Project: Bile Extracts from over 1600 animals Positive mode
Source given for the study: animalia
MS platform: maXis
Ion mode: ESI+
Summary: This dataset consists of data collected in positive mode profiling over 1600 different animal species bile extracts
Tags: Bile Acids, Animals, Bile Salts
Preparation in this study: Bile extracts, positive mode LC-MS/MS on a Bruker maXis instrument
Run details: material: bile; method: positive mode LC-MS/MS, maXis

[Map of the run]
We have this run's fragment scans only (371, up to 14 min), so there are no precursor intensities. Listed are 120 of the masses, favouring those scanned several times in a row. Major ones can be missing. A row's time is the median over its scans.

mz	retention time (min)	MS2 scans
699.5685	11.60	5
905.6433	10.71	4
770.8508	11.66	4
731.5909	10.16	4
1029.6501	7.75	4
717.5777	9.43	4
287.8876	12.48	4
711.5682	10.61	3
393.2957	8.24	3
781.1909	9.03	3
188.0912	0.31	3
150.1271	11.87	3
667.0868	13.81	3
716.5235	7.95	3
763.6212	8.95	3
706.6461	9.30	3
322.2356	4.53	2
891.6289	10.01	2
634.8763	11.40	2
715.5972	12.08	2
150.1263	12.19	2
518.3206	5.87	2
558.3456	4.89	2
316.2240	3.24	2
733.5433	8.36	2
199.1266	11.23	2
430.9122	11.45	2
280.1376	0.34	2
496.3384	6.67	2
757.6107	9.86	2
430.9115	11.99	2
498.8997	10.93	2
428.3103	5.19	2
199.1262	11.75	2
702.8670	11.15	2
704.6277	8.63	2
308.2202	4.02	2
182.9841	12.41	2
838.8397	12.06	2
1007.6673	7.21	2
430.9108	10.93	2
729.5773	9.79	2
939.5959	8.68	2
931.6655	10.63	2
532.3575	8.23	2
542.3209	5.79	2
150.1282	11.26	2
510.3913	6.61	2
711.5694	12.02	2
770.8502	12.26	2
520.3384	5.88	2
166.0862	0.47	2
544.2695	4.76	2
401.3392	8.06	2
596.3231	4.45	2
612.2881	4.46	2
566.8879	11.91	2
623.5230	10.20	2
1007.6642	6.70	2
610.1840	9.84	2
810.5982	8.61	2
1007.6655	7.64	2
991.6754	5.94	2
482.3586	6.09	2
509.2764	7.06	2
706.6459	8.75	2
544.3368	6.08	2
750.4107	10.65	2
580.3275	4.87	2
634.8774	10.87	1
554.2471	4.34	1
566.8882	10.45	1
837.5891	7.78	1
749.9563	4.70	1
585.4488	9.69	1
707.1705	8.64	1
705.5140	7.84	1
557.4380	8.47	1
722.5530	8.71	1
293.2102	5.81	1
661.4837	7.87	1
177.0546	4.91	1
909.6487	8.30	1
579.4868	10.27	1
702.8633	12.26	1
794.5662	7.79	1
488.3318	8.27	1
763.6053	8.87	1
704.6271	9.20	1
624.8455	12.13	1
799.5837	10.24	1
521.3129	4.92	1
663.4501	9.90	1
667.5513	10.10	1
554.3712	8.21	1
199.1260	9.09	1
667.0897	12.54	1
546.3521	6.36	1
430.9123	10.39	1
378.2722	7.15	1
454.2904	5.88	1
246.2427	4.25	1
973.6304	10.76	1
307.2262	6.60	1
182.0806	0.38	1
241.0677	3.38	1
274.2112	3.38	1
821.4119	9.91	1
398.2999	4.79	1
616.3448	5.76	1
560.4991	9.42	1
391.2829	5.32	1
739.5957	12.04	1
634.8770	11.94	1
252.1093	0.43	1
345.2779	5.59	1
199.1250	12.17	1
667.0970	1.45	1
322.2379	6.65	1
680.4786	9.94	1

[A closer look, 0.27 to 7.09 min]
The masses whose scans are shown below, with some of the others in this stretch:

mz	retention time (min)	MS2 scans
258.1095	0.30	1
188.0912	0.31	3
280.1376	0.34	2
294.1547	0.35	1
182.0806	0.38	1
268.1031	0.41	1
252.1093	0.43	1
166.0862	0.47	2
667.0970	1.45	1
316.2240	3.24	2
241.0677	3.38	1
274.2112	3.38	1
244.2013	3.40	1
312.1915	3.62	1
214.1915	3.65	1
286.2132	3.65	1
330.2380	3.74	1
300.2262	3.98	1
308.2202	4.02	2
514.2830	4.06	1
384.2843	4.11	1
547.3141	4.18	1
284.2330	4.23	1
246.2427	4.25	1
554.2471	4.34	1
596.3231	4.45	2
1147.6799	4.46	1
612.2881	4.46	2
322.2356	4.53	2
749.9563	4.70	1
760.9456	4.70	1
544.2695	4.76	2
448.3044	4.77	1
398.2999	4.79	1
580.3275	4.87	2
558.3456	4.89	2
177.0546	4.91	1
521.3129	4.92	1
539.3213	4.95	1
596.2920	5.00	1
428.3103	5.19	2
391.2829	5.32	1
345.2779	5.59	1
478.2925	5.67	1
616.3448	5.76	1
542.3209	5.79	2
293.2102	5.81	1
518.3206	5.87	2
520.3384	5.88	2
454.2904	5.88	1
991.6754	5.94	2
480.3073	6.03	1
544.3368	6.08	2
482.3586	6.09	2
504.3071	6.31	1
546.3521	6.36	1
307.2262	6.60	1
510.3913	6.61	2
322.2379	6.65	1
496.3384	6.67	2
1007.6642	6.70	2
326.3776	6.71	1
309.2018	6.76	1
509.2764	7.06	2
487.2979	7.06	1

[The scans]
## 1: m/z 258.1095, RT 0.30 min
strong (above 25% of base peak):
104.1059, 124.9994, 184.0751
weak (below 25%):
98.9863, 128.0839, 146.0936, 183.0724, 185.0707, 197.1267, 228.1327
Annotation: Ion formula probably C8H21NO6P+. (p = 0.89). Likely class: Glycerophospholipids.
Peaks:
- 104.1059: C5H14NO+
- 124.9994: C2H6O4P+

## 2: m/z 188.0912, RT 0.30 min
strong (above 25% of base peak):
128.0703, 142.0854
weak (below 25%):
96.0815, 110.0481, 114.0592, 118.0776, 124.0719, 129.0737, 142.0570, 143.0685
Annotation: Losses from the precursor: CH2O2 to 142.0854, C2H4O2 to 128.0703. Candidate ion formulas, none certain: C8H14NO4+, score 0.89. The first would be C8H13NO4 as [M+H]+. Under C8H14NO4+: assigned ions: 142.0854 C7H12NO2+, 128.0703 C6H10NO2+, 96.0815 C6H10N+. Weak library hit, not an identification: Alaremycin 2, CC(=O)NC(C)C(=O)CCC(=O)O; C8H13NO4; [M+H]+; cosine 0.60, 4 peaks.

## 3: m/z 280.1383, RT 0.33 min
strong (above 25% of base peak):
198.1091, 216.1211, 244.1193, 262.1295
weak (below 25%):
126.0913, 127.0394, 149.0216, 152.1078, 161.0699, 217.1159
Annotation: Ion formula probably C11H22NO7+. (p = 0.87).
Peaks:
- 126.0913: C7H12NO+
- 127.0394: C6H7O3+
- 149.0216: C8H5O3+
- 152.1078: C9H14NO+
- 216.1211: C10H18NO4+ loss of CH2O2 + H2O
- 244.1193: C11H18NO5+ loss of 2 H2O
- 262.1295: C11H20NO6+ loss of H2O
Structure candidates for C11H21NO7 [M+H]+, most likely first:
- CC(C)C(NCC(=O)C(O)C(O)C(O)CO)C(=O)O: 0.21
- N-(1-deoxy-fructopyranos-1-yl)-valine betaine, CC(C)C(NCC1(O)OCC(O)C(O)C1O)C(=O)O: 0.05
- N-(1-Deoxy-1-fructosyl)valine, CC(C)C(NCC1(O)OC(CO)C(O)C1O)C(=O)O: 0.05
- none of these: 0.69

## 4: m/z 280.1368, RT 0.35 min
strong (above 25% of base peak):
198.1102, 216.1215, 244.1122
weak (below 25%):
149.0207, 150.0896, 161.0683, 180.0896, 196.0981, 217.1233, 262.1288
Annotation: C11H22NO7+; most likely C11H21NO7 as [M+H]+. No structure assigned. This scan alone may not settle the call. (p = 0.74).
Peaks:
- 150.0896: C9H12NO+
- 196.0981: C10H14NO3+
- 216.1215: C10H18NO4+ loss of CH2O2 + H2O
- 262.1288: C11H20NO6+ loss of H2O

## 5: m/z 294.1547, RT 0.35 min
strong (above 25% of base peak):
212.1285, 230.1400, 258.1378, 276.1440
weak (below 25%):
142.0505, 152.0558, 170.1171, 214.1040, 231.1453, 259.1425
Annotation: C12H24NO7+; most likely C12H23NO7 as [M+H]+. No structure assigned. This scan alone may not settle the call. (p = 0.73).
Peaks:
- 142.0505: C6H8NO3+
- 152.0558: C4H10NO5+
- 170.1171: C9H16NO2+
- 212.1285: C11H18NO3+
- 230.1400: C11H20NO4+ loss of CH2O2 + H2O
- 276.1440: C12H22NO6+ loss of H2O

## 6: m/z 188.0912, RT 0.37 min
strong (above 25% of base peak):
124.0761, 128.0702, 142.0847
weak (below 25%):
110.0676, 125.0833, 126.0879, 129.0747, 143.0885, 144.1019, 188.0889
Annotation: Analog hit: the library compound | CCNC(CC(=O)O)C(=O)O | [M+H]+ | delta +26.0157 | +C2H2. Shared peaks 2, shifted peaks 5. So [M+H]+ of C8H13NO4. Reads as C2H2 more (two carbons and a double bond). The scaffold is a hypothesis.
Peaks:
- 124.0761: C7H10NO+ loss of CH2O2 + H2O
- 128.0702: C6H10NO2+ loss of C2H4O2
- 142.0847: C7H12NO2+ loss of CH2O2
- 144.1019: C7H14NO2+ loss of CO2

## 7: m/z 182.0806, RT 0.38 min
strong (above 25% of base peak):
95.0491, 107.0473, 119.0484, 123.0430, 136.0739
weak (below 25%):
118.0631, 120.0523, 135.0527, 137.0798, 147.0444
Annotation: Ion formula C9H12NO3+; adduct and structure open. (p = 1.00). Likely class: Carboxylic acids and derivatives.
Peaks:
- 95.0491: C6H7O+ loss of C3H5NO2
- 119.0484: C8H7O+ loss of CH5NO2
- 123.0430: C7H7O2+ loss of C2H5NO
- 147.0444: C9H7O2+ loss of H2O + NH3

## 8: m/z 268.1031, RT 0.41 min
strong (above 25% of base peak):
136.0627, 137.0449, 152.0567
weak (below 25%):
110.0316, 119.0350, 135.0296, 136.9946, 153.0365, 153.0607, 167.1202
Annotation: [M+H]+ of C10H13N5O4; best candidate, uncertain: 2'-Deoxyguanosine, N=c1nc(O)c2ncn(C3CC(O)C(CO)O3)c2[nH]1. (p = 0.54). Likely class: Purine nucleosides. This scan alone may not settle the call.
Peaks:
- 135.0296: C5H3N4O+
- 137.0449: C5H5N4O+
- 152.0567: C5H6N5O+
Structure candidates for C10H13N5O4 [M+H]+, most likely first:
- 2'-Deoxyguanosine, N=c1nc(O)c2ncn(C3CC(O)C(CO)O3)c2[nH]1: 0.54
- none of these: 0.46

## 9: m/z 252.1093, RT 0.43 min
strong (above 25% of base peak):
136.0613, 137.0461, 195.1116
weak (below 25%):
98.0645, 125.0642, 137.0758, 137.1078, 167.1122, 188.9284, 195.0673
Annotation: [M+H]+ of C10H13N5O3; a weak lead is Deoxyadenosine, Nc1ncnc2c1ncn2C1CC(O)C(CO)O1 or something close to it. (p = 0.64).
Peaks:
- 136.0613: C5H6N5+
- 137.0461: C5H5N4O+
- 137.1078: C8H13N2+
Structure candidates for C10H13N5O3 [M+H]+, most likely first:
- Deoxyadenosine, Nc1ncnc2c1ncn2C1CC(O)C(CO)O1: 0.39
- 5'-deoxyadenosine, CC1OC(n2cnc3c(N)ncnc32)C(O)C1O: 0.06
- cordycepin, Nc1ncnc2c1ncn2C1OC(CO)CC1O: 0.05
- none of these: 0.50

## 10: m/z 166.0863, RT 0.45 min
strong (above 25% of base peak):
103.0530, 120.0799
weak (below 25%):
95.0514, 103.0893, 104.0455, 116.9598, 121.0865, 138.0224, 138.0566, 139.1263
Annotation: C9H12NO2+; most likely C9H11NO2 as [M+H]+. No structure assigned. This scan alone may not settle the call. (p = 0.86).
Peaks:
- 103.0530: C8H7+ loss of CH5NO2
- 120.0799: C8H10N+ loss of CH2O2
Structure candidates for C9H11NO2 [M+H]+, most likely first:
- Phenylalanine, NC(Cc1ccccc1)C(=O)O: 0.20
- none of these: 0.80

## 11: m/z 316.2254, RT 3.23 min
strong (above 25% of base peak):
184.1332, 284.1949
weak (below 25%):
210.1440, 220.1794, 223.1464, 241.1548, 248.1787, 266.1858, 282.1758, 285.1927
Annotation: Ion formula probably C20H30NO2+. Some main peaks are unassigned, so the spectrum may be mixed.

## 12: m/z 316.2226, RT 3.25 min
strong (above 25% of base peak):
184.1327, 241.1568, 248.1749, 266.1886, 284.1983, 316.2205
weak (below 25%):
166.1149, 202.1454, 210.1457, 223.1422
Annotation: Losses from the precursor: CH4O to 284.1983. Candidate ion formulas, none certain: C15H30N3O4+, score 0.19. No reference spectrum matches.

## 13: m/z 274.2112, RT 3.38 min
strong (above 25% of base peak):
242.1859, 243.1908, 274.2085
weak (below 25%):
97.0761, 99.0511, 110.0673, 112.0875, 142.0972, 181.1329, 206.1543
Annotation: Losses from the precursor: CH4O to 242.1859. Low-mass fragments fit 97.0761 C5H9N2+. Candidate ion formulas, none certain: C13H28N3O3+, score 0.10. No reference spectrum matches.

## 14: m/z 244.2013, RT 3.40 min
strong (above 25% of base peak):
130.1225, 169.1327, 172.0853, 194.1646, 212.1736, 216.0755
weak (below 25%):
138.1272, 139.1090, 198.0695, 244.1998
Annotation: No confident formula. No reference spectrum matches.

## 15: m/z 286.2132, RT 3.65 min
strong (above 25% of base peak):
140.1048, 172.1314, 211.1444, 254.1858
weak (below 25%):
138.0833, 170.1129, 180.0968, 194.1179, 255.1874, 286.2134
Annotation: Losses from the precursor: CH4O to 254.1858. No confident formula. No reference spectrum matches.

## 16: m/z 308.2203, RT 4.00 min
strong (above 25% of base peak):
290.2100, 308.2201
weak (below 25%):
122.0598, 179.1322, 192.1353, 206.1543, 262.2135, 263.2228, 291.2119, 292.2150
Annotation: C18H30NO3+; most likely C18H29NO3 as [M+H]+. No structure assigned. This scan alone may not settle the call. (p = 0.93).
Peaks:
- 206.1543: C13H20NO+
- 290.2100: C18H28NO2+ loss of H2O
- 308.2201: precursor

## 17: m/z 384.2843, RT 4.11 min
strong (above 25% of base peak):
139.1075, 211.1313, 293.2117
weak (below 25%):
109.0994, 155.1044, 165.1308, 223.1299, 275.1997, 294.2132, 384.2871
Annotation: Candidate ion formulas, none certain: C20H38N3O4+, score 0.13. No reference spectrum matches.

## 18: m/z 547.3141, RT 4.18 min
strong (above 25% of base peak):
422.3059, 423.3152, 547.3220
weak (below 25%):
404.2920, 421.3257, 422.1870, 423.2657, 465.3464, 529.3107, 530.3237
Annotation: C27H48NO8S+; most likely C27H47NO8S as [M+H]+. No structure assigned. The selected precursor is its M+1 isotope peak. (p = 0.76)

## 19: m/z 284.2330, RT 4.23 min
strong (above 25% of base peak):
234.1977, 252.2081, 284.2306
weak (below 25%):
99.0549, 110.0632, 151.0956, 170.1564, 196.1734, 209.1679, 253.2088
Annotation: Losses from the precursor: CH4O to 252.2081. Candidate ion formulas, none certain: C15H30N3O2+, score 0.13. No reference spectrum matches.

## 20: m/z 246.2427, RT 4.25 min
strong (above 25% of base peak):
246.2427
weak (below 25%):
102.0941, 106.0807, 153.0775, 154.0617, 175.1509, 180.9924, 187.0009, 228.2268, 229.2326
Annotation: Ion formula probably C14H32NO2+. This scan alone may not settle the call.

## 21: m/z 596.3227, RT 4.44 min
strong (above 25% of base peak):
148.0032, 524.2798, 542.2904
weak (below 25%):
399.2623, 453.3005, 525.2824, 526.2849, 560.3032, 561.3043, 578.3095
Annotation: Level 3: C29H51NO8S | [M+Na]+ | CC(CCC(O)C(C)C(=O)NCCS(=O)(=O)O)C1CCC2C3C(O)CC4CC(O)CCC4(C)C3CC(O)C12C or isomer.
Peaks:
- 578.3095: C29H49NNaO7S+ loss of H2O

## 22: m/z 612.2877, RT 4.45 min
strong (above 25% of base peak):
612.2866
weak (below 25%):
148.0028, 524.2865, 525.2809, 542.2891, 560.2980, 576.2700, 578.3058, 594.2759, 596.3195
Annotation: Ion formula probably C32H44NaO10+. The selected precursor is its M+1 isotope peak.

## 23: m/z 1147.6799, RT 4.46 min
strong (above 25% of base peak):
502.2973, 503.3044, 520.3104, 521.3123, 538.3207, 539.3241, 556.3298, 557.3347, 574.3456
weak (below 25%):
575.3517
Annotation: Appears at about the same time as scan 21, and together they fit one molecule, C29H51NO8S, as [M+Na]+ there and [2M+H]+ here. The ion is then C58H103N2O16S2+.

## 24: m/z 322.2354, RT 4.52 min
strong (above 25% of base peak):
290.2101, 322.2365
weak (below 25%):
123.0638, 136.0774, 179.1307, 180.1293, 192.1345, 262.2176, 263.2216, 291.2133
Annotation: [M+H]+ of C19H31NO3; a weak lead is methyl 12-(5-hydroxy-6-methyl-2-pyridinyl)dodecanoate, COC(=O)CCCCCCCCCCCc1ccc(O)c(C)n1 or something close to it. (p = 0.50).
Peaks:
- 262.2176: C17H28NO+ loss of C2H4O2
- 290.2101: C18H28NO2+ loss of CH4O
- 322.2365: precursor
Structure candidates for C19H31NO3 [M+H]+, most likely first:
- methyl 12-(5-hydroxy-6-methyl-2-pyridinyl)dodecanoate, COC(=O)CCCCCCCCCCCc1ccc(O)c(C)n1: 0.27
- none of these: 0.73

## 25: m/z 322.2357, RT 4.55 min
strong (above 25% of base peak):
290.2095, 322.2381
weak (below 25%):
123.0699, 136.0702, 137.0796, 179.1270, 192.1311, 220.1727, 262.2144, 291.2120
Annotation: Ion formula probably C19H32NO3+. This scan alone may not settle the call. (p = 0.74).
Peaks:
- 262.2144: C17H28NO+ loss of C2H4O2
- 290.2095: C18H28NO2+ loss of CH4O
- 322.2381: precursor

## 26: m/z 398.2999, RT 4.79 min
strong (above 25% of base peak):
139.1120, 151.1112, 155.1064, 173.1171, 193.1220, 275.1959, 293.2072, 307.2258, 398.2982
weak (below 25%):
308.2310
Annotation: Candidate ion formulas, none certain: C21H40N3O4+, score 0.33. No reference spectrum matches.

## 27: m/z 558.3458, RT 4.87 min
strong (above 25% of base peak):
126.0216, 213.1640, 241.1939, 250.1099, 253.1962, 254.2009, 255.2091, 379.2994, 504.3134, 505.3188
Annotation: [M+H]+ of C29H51NO7S; a weak lead is CC(CCCC(C)C1CCC2C3C(O)CC4CC(O)CCC4(C)C3CC(O)C12C)C(=O)NCCS(=O)(=O)O or something close to it. (p = 0.52). Likely class: Steroids and steroid derivatives.
Peaks:
- 126.0216: C2H8NO3S+
- 213.1640: C16H21+
- 241.1939: C18H25+
- 250.1099: C10H20NO4S+
- 255.2091: C19H27+
- 504.3134: C29H46NO4S+ loss of 3 H2O
Structure candidates for C29H51NO7S [M+H]+, most likely first:
- CC(CCCC(C)C1CCC2C3C(O)CC4CC(O)CCC4(C)C3CC(O)C12C)C(=O)NCCS(=O)(=O)O: 0.27
- CC(CCCC(C)C1C(O)CC2C3C(O)CC4CC(O)CCC4(C)C3CCC21C)C(=O)NCCS(=O)(=O)O (in silico): 0.06
- CC(CCCC(C)C1CCC2C3C(O)CC4CC(O)CC(O)C4(C)C3CCC12C)C(=O)NCCS(=O)(=O)O: 0.05
- none of these: 0.62

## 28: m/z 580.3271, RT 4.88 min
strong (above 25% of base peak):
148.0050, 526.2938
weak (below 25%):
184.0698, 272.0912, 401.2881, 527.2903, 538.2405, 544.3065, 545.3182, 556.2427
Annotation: Appears at about the same time as scan 27, and together they fit one molecule, C29H51NO7S, as [M+H]+ there and [M+Na]+ here. That would make the ion C29H51NNaO7S+.

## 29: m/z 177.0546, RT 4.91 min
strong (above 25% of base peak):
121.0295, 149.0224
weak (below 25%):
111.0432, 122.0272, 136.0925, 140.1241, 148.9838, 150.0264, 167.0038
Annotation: [M+H-H2O]+ of C10H10O4; best candidate, uncertain: Monoethyl phthalate, CCOC(=O)c1ccccc1C(=O)O. (p = 0.60). Likely class: Benzene and substituted derivatives.
Peaks:
- 121.0295: C7H5O2+ loss of C3H4O
- 149.0224: C8H5O3+ loss of C2H4
Structure candidates for C10H10O4 [M+H-H2O]+, most likely first:
- Monoethyl phthalate, CCOC(=O)c1ccccc1C(=O)O: 0.60
- none of these: 0.40

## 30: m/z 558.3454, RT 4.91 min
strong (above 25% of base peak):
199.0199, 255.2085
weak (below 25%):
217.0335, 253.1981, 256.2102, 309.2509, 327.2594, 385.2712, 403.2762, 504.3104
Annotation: C29H52NO7S+; most likely C29H51NO7S as [M+H]+. No structure assigned. (p = 0.85). Likely class: Steroids and steroid derivatives. This scan alone may not settle the call.
Peaks:
- 199.0199: C12H7OS+
- 253.1981: C16H29S+
- 255.2085: C19H27+
Structure candidates for C29H51NO7S [M+H]+, most likely first:
- CC(CCCC(C)C1CCC2C3C(O)CC4CC(O)CCC4(C)C3CC(O)C12C)C(=O)NCCS(=O)(=O)O: 0.41
- none of these: 0.59

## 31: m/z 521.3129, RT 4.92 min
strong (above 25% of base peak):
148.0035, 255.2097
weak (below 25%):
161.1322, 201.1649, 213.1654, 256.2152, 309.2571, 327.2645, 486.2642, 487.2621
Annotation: Ion formula probably C29H46NO5S+. The selected precursor is its M+1 isotope peak. (p = 0.68)

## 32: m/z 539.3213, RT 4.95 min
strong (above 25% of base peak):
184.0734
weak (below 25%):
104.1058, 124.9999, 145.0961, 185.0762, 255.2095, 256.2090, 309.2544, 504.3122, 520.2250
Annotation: Low-mass fragments fit 145.0961 C6H13N2O2+, 104.1058 C5H14NO+. No confident formula. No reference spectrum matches.

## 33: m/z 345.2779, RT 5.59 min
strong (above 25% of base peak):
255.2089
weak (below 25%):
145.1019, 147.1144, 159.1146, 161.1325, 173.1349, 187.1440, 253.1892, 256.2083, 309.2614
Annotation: Ion formula probably C23H37O2+. This scan alone may not settle the call. (p = 0.88).
Peaks:
- 145.1019: C11H13+
- 161.1325: C12H17+
- 255.2089: C19H27+ loss of C4H10O2
Structure candidates for C23H36O2 [M+H]+, most likely first:
- Dimepregnen, CC(=O)C1C(C)CC2C3CC(C)C4=CC(O)CCC4(C)C3CCC21C: 0.08
- CC(=O)C1C(C)(C)CC2C3CC=C4CC(O)CCC4(C)C3CCC21C: 0.03
- CC1(OC2CCC3C4CC=C5CC(O)CCC5(C)C4CCC23C)CC1: 0.03
- CC(=O)C1(C)C(C)CC2C3CCC4=CC(O)CCC4(C)C3CCC21C: 0.03
- none of these: 0.83

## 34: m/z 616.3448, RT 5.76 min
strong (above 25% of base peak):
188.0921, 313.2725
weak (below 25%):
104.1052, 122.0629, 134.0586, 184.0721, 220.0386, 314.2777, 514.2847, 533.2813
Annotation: Ion formula probably C27H55NO12P+. (p = 0.52).
Peaks:
- 134.0586: C8H8NO+
- 184.0721: C5H15NO4P+
- 188.0921: C8H14NO4+
- 313.2725: C19H37O3+
Structure candidates for C27H54NO12P [M+H]+, most likely first:
- CCCCCCCCCCCCCCCC(=O)OCC(O)COP(=O)(O)OCCNCC1(O)OCC(O)C(O)C1O: 0.16
- CCCCCCCCCCCCCCCC(=O)OC(CO)COP(=O)(O)OCCNCC1(O)OCC(O)C(O)C1O: 0.10
- none of these: 0.74

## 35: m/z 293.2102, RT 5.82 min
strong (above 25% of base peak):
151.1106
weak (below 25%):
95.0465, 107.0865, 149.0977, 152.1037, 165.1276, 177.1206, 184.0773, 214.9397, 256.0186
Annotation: Ion formula probably C18H29O3+. (p = 0.51).
Peaks:
- 107.0865: C8H11+
- 151.1106: C10H15O+
- 165.1276: C11H17O+
Structure candidates for C18H28O3 [M+H]+, most likely first:
- Mueggelone, CCC=CCC1OC1C=CC1CCCCCCCC(=O)O1: 0.10
- none of these: 0.90

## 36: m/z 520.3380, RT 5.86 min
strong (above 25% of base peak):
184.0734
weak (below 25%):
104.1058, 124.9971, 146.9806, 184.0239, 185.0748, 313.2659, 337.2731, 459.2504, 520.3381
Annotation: C26H51NO7P+; most likely C26H50NO7P as [M+H]+. No structure assigned. (p = 0.95). Likely class: Glycerophospholipids.
Peaks:
- 104.1058: C5H14NO+
- 184.0734: C5H15NO4P+
- 520.3381: precursor

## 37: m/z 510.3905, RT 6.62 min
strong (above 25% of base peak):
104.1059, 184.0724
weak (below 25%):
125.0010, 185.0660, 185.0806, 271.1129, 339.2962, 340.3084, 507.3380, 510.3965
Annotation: Probably LPC O-18:0, C26H56NO6P, as [M+H]+. (p = 0.74).
Peaks:
- 104.1059: C5H14NO+
- 125.0010: C2H6O4P+
- 184.0724: C5H15NO4P+
- 510.3965: precursor

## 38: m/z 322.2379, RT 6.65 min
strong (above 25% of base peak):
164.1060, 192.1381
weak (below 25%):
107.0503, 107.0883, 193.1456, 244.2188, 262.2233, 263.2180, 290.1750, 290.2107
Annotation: Ion formula C19H32NO3+; adduct and structure open. (p = 0.93).
Peaks:
- 107.0503: C7H7O+
- 164.1060: C10H14NO+
- 192.1381: C12H18NO+
- 290.2107: C18H28NO2+ loss of CH4O

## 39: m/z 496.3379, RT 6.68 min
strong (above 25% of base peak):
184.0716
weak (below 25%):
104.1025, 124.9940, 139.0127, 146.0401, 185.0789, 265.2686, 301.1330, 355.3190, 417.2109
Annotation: Ion formula C24H51NO7P+; adduct and structure open. (p = 0.98). Likely class: Glycerophospholipids. This scan alone may not settle the call.
Peaks:
- 184.0716: C5H15NO4P+
- 185.0789: C9H13O4+
- 355.3190: C22H43O3+

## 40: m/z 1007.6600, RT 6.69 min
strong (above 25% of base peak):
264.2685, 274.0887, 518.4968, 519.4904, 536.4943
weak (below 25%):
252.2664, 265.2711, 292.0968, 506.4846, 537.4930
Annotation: Ion formula probably C51H95N2O17+. (p = 0.56).
Peaks:
- 252.2664: C17H34N+
- 264.2685: C18H34N+
- 292.0968: C18H14NO3+
- 518.4968: C34H64NO2+
Structure candidates for C51H94N2O17 [M+H]+, most likely first:
- GM4 t18:0/16:1, CCCCCCCCCC=CCCCCC(=O)NC(COC1OC(CO)C(O)C(OC2(C(=O)O)CC(O)C(NC(C)=O)C(C(O)C(O)CO)O2)C1O)C(O)C(O)CCCCCCCCCCCCCC: 0.33
- none of these: 0.67

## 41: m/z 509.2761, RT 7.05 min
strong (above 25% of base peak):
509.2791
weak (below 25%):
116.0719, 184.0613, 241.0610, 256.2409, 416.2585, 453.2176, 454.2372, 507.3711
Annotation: [M+Na]+ of C29H43O4P; best candidate, uncertain: CC(C)(C)c1cc2c(c(C(C)(C)C)c1)OP(=O)(O)Oc1c(cc(C(C)(C)C)cc1C(C)(C)C)C2. Another ion of the same compound would help confirm this. (p = 0.53).
Peaks:
- 453.2176: C25H35NaO4P+ loss of C4H8
- 509.2791: precursor

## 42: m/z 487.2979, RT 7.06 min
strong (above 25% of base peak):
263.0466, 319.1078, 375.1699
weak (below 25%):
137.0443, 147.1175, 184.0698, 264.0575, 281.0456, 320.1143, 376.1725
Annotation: Appears at about the same time as scan 41, and together they fit one molecule, C29H43O4P, as [M+Na]+ there and [M+H]+ here. [M+H]+ of C29H43O4P; best candidate, uncertain: CC(C)(C)c1cc2c(c(C(C)(C)C)c1)OP(=O)(O)Oc1c(cc(C(C)(C)C)cc1C(C)(C)C)C2. (p = 0.56).
Peaks:
- 147.1175: C11H15+
- 319.1078: C17H20O4P+
- 375.1699: C21H28O4P+
Structure candidates for C29H43O4P [M+H]+, most likely first:
- CC(C)(C)c1cc2c(c(C(C)(C)C)c1)OP(=O)(O)Oc1c(cc(C(C)(C)C)cc1C(C)(C)C)C2: 0.56
- none of these: 0.44

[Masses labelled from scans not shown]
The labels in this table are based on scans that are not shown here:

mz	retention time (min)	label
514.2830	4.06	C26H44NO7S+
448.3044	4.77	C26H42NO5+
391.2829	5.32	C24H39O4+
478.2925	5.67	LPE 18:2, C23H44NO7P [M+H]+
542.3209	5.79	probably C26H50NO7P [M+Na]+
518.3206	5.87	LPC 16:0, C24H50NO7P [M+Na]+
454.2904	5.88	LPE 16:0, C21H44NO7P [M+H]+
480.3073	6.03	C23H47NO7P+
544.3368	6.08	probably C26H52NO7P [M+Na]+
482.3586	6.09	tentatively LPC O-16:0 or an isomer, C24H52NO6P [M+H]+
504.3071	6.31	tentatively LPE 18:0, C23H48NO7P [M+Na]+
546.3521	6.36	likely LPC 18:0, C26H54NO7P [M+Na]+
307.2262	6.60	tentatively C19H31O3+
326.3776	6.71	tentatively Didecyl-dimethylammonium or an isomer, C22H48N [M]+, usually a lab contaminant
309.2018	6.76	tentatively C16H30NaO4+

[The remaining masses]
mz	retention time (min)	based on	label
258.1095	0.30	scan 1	tentatively C8H21NO6P+
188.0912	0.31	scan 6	probably C8H13NO4 [M+H]+
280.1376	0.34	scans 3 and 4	probably C11H21NO7 [M+H]+
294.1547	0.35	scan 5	probably C12H23NO7 [M+H]+
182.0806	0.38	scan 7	C9H12NO3+
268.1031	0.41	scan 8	tentatively 2'-Deoxyguanosine, C10H13N5O4 [M+H]+
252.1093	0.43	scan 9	tentatively Deoxyadenosine or an isomer, C10H13N5O3 [M+H]+
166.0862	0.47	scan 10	probably C9H11NO2 [M+H]+
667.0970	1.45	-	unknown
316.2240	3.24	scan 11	tentatively C20H30NO2+ (the spectrum may be mixed)
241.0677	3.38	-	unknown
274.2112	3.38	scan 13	unknown
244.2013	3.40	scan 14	unknown
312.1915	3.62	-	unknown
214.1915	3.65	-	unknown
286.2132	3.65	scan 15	unknown
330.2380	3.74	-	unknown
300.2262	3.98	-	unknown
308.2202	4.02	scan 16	probably C18H29NO3 [M+H]+
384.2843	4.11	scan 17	unknown
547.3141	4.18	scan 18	perhaps an isotope peak of C27H48NO8S+
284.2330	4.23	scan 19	unknown
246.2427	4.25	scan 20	tentatively C14H32NO2+
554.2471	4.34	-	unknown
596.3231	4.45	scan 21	tentatively CC(CCC(O)C(C)C(=O)NCCS(=O)(=O)O)C1CCC2C3C(O)CC4CC(O)CCC4(C)C3CC(O)C12C or an isomer, C29H51NO8S [M+Na]+
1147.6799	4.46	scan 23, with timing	probably [2M+H]+ of the molecule that gives 596.3231 (C29H51NO8S)
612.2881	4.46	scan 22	perhaps an isotope peak of C32H44NaO10+
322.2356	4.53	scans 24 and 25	tentatively methyl 12-(5-hydroxy-6-methyl-2-pyridinyl)dodecanoate or an isomer, C19H31NO3 [M+H]+
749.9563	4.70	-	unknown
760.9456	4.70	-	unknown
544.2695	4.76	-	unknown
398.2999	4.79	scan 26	unknown
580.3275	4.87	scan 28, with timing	probably [M+Na]+ of the molecule that gives 558.3456 (C29H51NO7S)
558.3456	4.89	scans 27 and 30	tentatively CC(CCCC(C)C1CCC2C3C(O)CC4CC(O)CCC4(C)C3CC(O)C12C)C(=O)NCCS(=O)(=O)O or an isomer, C29H51NO7S [M+H]+
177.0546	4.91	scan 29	tentatively Monoethyl phthalate, C10H10O4 [M+H-H2O]+, usually a lab contaminant
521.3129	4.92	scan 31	perhaps an isotope peak of C29H46NO5S+
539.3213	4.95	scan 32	unknown
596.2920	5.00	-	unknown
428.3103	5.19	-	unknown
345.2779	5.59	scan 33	tentatively C23H37O2+
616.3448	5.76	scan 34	tentatively C27H55NO12P+
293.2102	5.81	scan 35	tentatively C18H29O3+
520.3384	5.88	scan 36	probably C26H50NO7P [M+H]+
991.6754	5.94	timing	probably [2M+H]+ of the molecule that gives 518.3206 (LPC 16:0)
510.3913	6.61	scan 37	likely LPC O-18:0, C26H56NO6P [M+H]+
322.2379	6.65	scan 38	C19H32NO3+
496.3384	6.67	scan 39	probably C24H51NO7P+
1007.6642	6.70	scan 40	tentatively C51H95N2O17+
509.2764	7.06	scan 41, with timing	probably [M+Na]+ of the molecule that gives 487.2979 (C29H43O4P), usually a lab contaminant
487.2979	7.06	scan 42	tentatively CC(C)(C)c1cc2c(c(C(C)(C)C)c1)OP(=O)(O)Oc1c(cc(C(C)(C)C)cc1C(C)(C)C)C2, C29H43O4P [M+H]+, usually a lab contaminant

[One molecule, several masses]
- At 4.45 min, 2 masses probably come from one molecule, tentatively CC(CCC(O)C(C)C(=O)NCCS(=O)(=O)O)C1CCC2C3C(O)CC4CC(O)CCC4(C)C3CC(O)C12C or an isomer (C29H51NO8S): 596.3231 [M+Na]+ and 1147.6799 [2M+H]+.
- At 4.89 min, 2 masses probably come from one molecule, tentatively CC(CCCC(C)C1CCC2C3C(O)CC4CC(O)CCC4(C)C3CC(O)C12C)C(=O)NCCS(=O)(=O)O or an isomer (C29H51NO7S): 558.3456 [M+H]+ and 580.3275 [M+Na]+.
- At 5.87 min, 2 masses probably come from one molecule, LPC 16:0 (C24H50NO7P): 518.3206 [M+Na]+ and 991.6754 [2M+H]+.
- At 7.06 min, 2 masses probably come from one molecule, tentatively CC(C)(C)c1cc2c(c(C(C)(C)C)c1)OP(=O)(O)Oc1c(cc(C(C)(C)C)cc1C(C)(C)C)C2 (C29H43O4P), usually a lab contaminant: 487.2979 [M+H]+ and 509.2764 [M+Na]+.